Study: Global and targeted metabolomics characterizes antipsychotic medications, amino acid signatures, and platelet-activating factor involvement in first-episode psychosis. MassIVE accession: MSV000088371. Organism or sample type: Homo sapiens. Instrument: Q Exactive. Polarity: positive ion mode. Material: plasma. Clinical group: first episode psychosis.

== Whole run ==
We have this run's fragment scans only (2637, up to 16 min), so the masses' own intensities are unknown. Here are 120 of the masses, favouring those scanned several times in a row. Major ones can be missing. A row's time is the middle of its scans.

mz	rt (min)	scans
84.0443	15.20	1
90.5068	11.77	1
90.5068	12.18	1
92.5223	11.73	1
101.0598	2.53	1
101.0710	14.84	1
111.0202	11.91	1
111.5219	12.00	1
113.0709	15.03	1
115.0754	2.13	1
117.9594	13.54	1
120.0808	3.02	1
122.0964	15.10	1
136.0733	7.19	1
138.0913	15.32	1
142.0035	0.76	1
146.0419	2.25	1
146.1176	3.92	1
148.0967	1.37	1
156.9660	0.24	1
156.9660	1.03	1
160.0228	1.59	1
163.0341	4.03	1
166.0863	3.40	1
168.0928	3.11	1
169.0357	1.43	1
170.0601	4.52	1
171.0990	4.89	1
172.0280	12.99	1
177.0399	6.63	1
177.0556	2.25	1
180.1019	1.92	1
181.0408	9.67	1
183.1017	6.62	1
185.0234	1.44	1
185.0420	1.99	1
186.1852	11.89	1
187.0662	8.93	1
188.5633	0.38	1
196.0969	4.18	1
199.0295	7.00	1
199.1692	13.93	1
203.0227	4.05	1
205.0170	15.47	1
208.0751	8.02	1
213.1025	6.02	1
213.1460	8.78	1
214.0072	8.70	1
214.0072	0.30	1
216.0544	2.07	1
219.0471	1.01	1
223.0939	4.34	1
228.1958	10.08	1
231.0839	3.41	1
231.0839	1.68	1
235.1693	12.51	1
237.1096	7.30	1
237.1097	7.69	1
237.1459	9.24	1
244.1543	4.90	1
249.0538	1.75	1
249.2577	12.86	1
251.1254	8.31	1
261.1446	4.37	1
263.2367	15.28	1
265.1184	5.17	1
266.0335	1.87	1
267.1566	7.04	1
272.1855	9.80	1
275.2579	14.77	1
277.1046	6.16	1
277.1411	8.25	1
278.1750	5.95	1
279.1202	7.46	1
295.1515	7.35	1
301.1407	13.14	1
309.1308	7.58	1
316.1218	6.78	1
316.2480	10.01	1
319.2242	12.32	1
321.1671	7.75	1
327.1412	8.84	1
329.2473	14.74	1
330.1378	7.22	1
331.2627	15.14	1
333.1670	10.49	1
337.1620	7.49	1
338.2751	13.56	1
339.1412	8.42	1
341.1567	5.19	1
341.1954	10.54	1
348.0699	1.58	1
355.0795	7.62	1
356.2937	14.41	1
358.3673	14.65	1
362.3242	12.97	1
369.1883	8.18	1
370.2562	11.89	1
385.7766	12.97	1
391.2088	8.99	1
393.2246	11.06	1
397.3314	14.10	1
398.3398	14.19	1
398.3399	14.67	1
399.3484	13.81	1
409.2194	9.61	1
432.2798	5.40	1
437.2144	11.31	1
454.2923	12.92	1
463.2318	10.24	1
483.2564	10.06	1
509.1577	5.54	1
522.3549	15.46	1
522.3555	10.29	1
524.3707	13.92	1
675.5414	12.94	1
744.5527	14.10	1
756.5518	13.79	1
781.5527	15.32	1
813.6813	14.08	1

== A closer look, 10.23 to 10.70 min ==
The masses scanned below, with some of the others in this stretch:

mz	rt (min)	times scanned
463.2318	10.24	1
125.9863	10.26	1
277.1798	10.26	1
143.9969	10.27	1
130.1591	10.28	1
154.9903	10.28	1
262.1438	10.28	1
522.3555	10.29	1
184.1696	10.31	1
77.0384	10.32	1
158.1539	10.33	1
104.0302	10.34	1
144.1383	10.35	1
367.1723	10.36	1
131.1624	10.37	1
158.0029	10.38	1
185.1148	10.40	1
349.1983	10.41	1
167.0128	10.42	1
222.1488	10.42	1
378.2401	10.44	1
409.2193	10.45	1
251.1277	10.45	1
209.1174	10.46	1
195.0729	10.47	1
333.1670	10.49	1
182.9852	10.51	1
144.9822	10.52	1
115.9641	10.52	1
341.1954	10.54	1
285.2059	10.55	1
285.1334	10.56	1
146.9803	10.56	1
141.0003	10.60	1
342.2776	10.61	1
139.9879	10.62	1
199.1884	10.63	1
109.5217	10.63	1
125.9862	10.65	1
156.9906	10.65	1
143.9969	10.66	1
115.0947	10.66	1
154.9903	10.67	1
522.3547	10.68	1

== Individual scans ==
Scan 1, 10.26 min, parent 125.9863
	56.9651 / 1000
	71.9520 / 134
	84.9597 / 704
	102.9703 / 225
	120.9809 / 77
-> Likely inorganic or metal-containing ion. (p = 0.80)

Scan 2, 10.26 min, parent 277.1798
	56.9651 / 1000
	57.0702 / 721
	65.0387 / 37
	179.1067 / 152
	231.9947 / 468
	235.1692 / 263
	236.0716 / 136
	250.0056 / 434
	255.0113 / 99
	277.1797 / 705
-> Ion C17H25O3+, likely [M+H]+ of C17H24O3; structure open. Much of the strong signal is not assigned to this ion.

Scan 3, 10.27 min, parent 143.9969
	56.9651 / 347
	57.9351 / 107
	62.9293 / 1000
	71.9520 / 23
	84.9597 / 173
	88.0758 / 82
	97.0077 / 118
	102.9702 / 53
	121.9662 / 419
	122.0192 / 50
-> Likely inorganic or metal-containing ion. (p = 0.80)

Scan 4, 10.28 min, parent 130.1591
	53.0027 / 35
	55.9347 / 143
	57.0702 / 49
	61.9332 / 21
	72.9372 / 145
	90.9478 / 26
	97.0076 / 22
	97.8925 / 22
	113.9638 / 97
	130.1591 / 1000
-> Ion formula probably C8H20N+.

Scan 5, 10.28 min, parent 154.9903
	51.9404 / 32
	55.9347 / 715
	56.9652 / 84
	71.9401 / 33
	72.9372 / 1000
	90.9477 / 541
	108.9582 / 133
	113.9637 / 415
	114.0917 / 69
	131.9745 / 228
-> Likely inorganic or metal-containing ion. (p = 0.80)

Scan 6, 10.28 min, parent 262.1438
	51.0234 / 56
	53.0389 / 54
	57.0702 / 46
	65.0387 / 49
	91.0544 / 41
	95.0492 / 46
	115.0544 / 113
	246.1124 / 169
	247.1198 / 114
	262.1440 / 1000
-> Ion C15H20NO3+, likely [M+H]+ of C15H19NO3; structure open. (p = 0.81).
Fragment ions: 262.1440 precursor; 247.1198 C14H17NO3+•; 246.1124 C14H16NO3+; 115.0544 C9H7+; 95.0492 C6H7O+; 91.0544 C7H7+; 65.0387 C5H5+; 57.0702 C4H9+; 53.0389 C4H5+; 51.0234 C4H3+

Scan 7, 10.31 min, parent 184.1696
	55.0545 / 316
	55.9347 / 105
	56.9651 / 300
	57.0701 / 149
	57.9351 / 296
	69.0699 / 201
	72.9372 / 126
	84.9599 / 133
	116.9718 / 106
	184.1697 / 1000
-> Ion C11H22NO+, likely [M+H]+ of C11H21NO; structure open.

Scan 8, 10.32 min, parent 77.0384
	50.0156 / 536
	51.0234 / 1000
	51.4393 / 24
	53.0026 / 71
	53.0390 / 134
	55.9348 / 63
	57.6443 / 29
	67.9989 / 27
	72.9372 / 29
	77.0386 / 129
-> Ion formula probably C6H5+. (p = 0.67).
Fragment ions: 77.0386 precursor; 51.0234 C4H3+; 50.0156 C4H2+•

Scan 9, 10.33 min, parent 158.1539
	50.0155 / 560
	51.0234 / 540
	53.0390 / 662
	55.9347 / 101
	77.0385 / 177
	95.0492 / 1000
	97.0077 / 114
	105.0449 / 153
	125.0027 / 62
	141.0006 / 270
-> Ion formula probably C9H20NO+. This spectrum alone may not be enough to confirm it.

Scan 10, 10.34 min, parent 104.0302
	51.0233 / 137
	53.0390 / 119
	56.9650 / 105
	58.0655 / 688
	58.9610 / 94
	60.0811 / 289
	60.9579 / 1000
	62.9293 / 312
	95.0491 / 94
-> No annotation.

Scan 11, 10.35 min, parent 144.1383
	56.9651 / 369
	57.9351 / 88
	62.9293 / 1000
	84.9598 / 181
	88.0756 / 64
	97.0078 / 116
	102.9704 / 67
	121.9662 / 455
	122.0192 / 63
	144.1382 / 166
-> Composition C8H18NO+; not identified further. Much of the strong signal is not assigned to this ion.

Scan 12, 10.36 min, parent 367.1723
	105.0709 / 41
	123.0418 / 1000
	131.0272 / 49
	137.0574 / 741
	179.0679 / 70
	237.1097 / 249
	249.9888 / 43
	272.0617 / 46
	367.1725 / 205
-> Ion formula probably C17H28NaO7+. (p = 0.66).
Fragment ions: 367.1725 precursor; 237.1097 C11H18NaO4+; 179.0679 C8H12NaO3+; 137.0574 C6H10NaO2+; 123.0418 C5H8NaO2+

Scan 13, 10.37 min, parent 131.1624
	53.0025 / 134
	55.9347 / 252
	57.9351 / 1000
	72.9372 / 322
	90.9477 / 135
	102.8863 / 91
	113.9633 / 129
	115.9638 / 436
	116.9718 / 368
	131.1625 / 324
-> Likely inorganic or metal-containing ion. (p = 0.80)

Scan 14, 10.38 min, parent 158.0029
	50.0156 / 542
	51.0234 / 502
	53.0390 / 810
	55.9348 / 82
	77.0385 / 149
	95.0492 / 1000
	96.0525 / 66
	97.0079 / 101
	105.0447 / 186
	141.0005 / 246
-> No annotation.

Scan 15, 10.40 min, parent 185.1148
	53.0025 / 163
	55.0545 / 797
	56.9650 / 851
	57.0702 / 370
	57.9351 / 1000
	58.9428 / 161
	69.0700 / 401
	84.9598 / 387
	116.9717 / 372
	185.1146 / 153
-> Ion formula probably C8H18NaO3+. This scan alone may not settle the call.

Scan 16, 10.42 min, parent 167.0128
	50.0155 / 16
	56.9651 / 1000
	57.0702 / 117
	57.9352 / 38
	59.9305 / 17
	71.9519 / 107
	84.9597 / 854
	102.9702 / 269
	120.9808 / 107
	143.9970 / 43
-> Likely inorganic or metal-containing ion. (p = 0.80)

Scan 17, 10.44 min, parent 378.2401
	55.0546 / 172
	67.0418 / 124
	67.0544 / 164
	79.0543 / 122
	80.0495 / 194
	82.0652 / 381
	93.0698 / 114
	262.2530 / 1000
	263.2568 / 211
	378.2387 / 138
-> Composition C18H37NO5P+; not identified further. (p = 0.99). Likely class: Organic phosphoric acids and derivatives.
Fragment ions: 378.2387 precursor; 93.0698 C7H9+; 82.0652 C5H8N+; 80.0495 C5H6N+; 79.0543 C6H7+; 67.0544 C5H7+; 55.0546 C4H7+

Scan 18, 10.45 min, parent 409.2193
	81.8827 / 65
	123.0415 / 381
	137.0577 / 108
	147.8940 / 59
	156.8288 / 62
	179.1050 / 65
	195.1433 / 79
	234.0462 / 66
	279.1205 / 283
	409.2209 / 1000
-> Ion formula probably C20H34NaO7+. (p = 0.72).
Fragment ions: 409.2209 precursor; 279.1205 C13H20NaO5+; 179.1050 C9H16NaO2+; 137.0577 C6H10NaO2+; 123.0415 C5H8NaO2+

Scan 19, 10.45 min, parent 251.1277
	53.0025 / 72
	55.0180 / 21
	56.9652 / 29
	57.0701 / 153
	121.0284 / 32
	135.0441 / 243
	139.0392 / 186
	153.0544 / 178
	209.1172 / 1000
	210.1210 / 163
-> Ion C14H19O4+, likely [M+H]+ of C14H18O4; structure open. (p = 0.77).
Fragment ions: 209.1172 C12H17O3+; 153.0544 C8H9O3+; 139.0392 C7H7O3+; 135.0441 C8H7O2+; 57.0701 C4H9+; 53.0025 C3HO+

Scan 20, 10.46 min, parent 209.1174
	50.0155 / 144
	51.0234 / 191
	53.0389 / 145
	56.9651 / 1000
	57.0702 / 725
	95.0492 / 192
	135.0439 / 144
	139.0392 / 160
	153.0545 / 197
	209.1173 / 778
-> Ion formula probably C12H17O3+. (p = 0.82).
Fragment ions: 209.1173 precursor; 153.0545 C8H9O3+; 139.0392 C7H7O3+; 135.0439 C8H7O2+; 95.0492 C6H7O+; 57.0702 C4H9+; 53.0389 C4H5+; 51.0234 C4H3+; 50.0155 C4H2+•

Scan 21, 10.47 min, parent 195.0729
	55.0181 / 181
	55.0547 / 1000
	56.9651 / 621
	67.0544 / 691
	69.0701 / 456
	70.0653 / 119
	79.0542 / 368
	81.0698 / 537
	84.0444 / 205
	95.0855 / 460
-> Small ions: 84.0444 C4H6NO+, 70.0653 C4H8N+, 69.0701 C5H9+, 67.0544 C5H7+, 55.0547 C4H7+, 55.0181 C3H3O+.

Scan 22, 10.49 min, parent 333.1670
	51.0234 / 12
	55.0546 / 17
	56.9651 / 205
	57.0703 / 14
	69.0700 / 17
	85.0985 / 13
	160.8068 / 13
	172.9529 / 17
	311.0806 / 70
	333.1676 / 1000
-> Composition C17H26NaO5+; not identified further. This ion alone may not settle the call.

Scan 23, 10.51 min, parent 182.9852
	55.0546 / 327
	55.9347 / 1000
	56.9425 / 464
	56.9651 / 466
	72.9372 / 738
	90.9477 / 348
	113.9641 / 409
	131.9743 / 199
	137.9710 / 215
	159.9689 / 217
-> Likely inorganic or metal-containing ion. (p = 0.80)

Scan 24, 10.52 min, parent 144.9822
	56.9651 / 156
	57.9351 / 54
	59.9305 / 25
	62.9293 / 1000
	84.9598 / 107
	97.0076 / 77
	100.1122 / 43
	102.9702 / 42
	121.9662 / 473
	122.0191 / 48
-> Likely inorganic or metal-containing ion. (p = 0.80)

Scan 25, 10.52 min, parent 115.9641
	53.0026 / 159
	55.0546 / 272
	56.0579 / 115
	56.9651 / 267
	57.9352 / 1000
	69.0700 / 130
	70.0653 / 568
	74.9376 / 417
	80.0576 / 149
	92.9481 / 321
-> Likely nickel adduct ion: NiC2H4NO+. (p = 0.51)

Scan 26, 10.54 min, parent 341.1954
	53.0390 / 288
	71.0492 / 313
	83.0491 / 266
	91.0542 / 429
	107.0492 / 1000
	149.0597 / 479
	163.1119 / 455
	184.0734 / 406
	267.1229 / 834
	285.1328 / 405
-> Neutral losses: C4H8 to 285.1328. Small ions: 91.0542 C7H7+, 53.0390 C4H5+.

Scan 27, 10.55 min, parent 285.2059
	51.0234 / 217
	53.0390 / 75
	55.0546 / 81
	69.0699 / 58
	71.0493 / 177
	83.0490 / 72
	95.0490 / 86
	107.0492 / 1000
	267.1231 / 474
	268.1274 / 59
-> Small ions: 69.0699 C5H9+, 55.0546 C4H7+, 53.0390 C4H5+, 51.0234 C4H3+.

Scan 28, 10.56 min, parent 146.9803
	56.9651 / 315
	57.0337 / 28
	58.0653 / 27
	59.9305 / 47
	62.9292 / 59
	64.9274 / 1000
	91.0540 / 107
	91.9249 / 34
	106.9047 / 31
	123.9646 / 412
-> Likely inorganic or metal-containing ion. (p = 0.80)

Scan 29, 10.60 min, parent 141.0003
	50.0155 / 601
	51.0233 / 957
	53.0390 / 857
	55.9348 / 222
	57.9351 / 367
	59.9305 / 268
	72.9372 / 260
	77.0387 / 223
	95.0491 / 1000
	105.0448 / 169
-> Composition C6H5O2S+; not identified further. (p = 1.00).
Fragment ions: 77.0387 C6H5+; 53.0390 C4H5+; 51.0233 C4H3+; 50.0155 C4H2+•

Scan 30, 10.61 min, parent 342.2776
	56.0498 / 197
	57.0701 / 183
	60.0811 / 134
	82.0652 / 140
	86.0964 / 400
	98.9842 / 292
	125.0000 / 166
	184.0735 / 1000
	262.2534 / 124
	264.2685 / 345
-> Small ions: 86.0964 C5H12N+, 82.0652 C5H8N+, 60.0811 C3H10N+, 57.0701 C4H9+, 56.0498 C3H6N+.

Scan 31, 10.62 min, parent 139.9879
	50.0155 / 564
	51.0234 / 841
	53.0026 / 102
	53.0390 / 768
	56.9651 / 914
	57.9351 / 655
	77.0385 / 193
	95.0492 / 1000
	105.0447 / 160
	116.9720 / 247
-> Unknown.

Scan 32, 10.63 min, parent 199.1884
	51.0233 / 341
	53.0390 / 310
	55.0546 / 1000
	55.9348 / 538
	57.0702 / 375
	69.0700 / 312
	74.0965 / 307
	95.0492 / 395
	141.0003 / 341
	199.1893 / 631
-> Ion C12H24NO+, likely [M+H]+ of C12H23NO; structure open. The selected precursor is its M+1 isotope peak. (p = 0.92)

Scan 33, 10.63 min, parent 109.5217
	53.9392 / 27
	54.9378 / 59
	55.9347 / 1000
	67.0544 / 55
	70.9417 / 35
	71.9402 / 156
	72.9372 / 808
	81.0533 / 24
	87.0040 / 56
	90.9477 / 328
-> Likely inorganic or metal-containing ion. (p = 0.80)

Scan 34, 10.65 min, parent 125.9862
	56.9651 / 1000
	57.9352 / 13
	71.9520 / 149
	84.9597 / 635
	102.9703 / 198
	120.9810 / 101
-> Likely inorganic or metal-containing ion. (p = 0.80)

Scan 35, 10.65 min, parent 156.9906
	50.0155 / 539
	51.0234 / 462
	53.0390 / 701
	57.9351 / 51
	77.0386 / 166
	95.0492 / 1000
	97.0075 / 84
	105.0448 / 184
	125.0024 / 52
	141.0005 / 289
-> No confident match or formula.

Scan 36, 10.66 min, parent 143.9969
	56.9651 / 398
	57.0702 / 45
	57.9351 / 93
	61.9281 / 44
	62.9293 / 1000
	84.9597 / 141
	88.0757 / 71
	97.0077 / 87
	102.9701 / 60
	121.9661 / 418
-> Likely inorganic or metal-containing ion. (p = 0.80)

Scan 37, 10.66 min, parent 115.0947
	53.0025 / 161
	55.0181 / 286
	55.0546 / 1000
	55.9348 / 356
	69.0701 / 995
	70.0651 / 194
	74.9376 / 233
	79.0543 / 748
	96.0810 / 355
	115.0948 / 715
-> [M+H]+ of C6H11NO; best candidate, uncertain: Caprolactam, OC1=NCCCCC1. The selected precursor is its M+1 isotope peak. (p = 0.61)

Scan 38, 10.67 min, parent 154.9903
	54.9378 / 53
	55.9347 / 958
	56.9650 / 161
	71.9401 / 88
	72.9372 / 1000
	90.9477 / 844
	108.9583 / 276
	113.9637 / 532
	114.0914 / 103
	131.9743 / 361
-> Likely inorganic or metal-containing ion. (p = 0.80)

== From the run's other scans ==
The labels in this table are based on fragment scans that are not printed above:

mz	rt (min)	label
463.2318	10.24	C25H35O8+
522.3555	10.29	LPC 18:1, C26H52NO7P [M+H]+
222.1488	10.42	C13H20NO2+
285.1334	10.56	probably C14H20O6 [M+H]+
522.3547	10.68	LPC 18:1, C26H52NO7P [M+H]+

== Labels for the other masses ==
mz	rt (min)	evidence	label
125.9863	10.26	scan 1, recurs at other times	probably an inorganic or metal-containing ion (perhaps background, or a peak's tail)
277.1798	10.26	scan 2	probably C17H24O3 [M+H]+ (the spectrum may be mixed)
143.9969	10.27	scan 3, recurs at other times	probably an inorganic or metal-containing ion (perhaps background, or a peak's tail)
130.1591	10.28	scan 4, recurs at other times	tentatively C8H20N+ (perhaps background, or a peak's tail)
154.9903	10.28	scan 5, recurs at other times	probably an inorganic or metal-containing ion (perhaps background, or a peak's tail)
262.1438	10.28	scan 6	probably C15H19NO3 [M+H]+
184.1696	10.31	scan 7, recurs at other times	probably C11H21NO [M+H]+ (perhaps background, or a peak's tail)
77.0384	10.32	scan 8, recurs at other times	tentatively C6H5+ (perhaps background, or a peak's tail)
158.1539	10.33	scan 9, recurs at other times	tentatively C9H20NO+ (perhaps background, or a peak's tail)
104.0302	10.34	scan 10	unknown
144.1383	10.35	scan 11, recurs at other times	probably C8H18NO+ (the spectrum may be mixed) (perhaps background, or a peak's tail)
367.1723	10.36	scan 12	tentatively C17H28NaO7+
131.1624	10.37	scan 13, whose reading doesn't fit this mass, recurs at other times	unknown (perhaps background, or a peak's tail)
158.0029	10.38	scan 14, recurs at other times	unknown (perhaps background, or a peak's tail)
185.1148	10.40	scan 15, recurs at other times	tentatively C8H18NaO3+ (perhaps background, or a peak's tail)
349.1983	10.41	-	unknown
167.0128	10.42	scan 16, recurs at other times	probably an inorganic or metal-containing ion (perhaps background, or a peak's tail)
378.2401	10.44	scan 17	C18H37NO5P+
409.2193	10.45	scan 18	tentatively C20H34NaO7+
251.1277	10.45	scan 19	probably C14H18O4 [M+H]+
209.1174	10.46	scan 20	tentatively C12H17O3+
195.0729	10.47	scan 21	unknown
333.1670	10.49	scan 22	probably C17H26NaO5+
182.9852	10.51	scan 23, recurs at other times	probably an inorganic or metal-containing ion (perhaps background, or a peak's tail)
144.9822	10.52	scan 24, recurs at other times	probably an inorganic or metal-containing ion (perhaps background, or a peak's tail)
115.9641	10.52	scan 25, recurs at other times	probably a nickel adduct ion (perhaps background, or a peak's tail)
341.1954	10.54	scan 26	unknown
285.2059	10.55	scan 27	unknown
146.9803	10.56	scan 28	probably an inorganic or metal-containing ion
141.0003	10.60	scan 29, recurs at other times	C6H5O2S+ (perhaps background, or a peak's tail)
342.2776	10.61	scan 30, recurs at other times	unknown (perhaps background, or a peak's tail)
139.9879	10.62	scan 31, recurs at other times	unknown (perhaps background, or a peak's tail)
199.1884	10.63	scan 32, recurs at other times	perhaps an isotope peak of C12H24NO+ (perhaps background, or a peak's tail)
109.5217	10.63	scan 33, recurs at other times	probably an inorganic or metal-containing ion (perhaps background, or a peak's tail)
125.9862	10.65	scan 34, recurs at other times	probably an inorganic or metal-containing ion (perhaps background, or a peak's tail)
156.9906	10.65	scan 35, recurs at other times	unknown (perhaps background, or a peak's tail)
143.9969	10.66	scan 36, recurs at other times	probably an inorganic or metal-containing ion (perhaps background, or a peak's tail)
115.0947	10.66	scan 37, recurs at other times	perhaps an isotope peak of C6H12NO+ (perhaps background, or a peak's tail)
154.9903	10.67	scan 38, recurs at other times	probably an inorganic or metal-containing ion (perhaps background, or a peak's tail)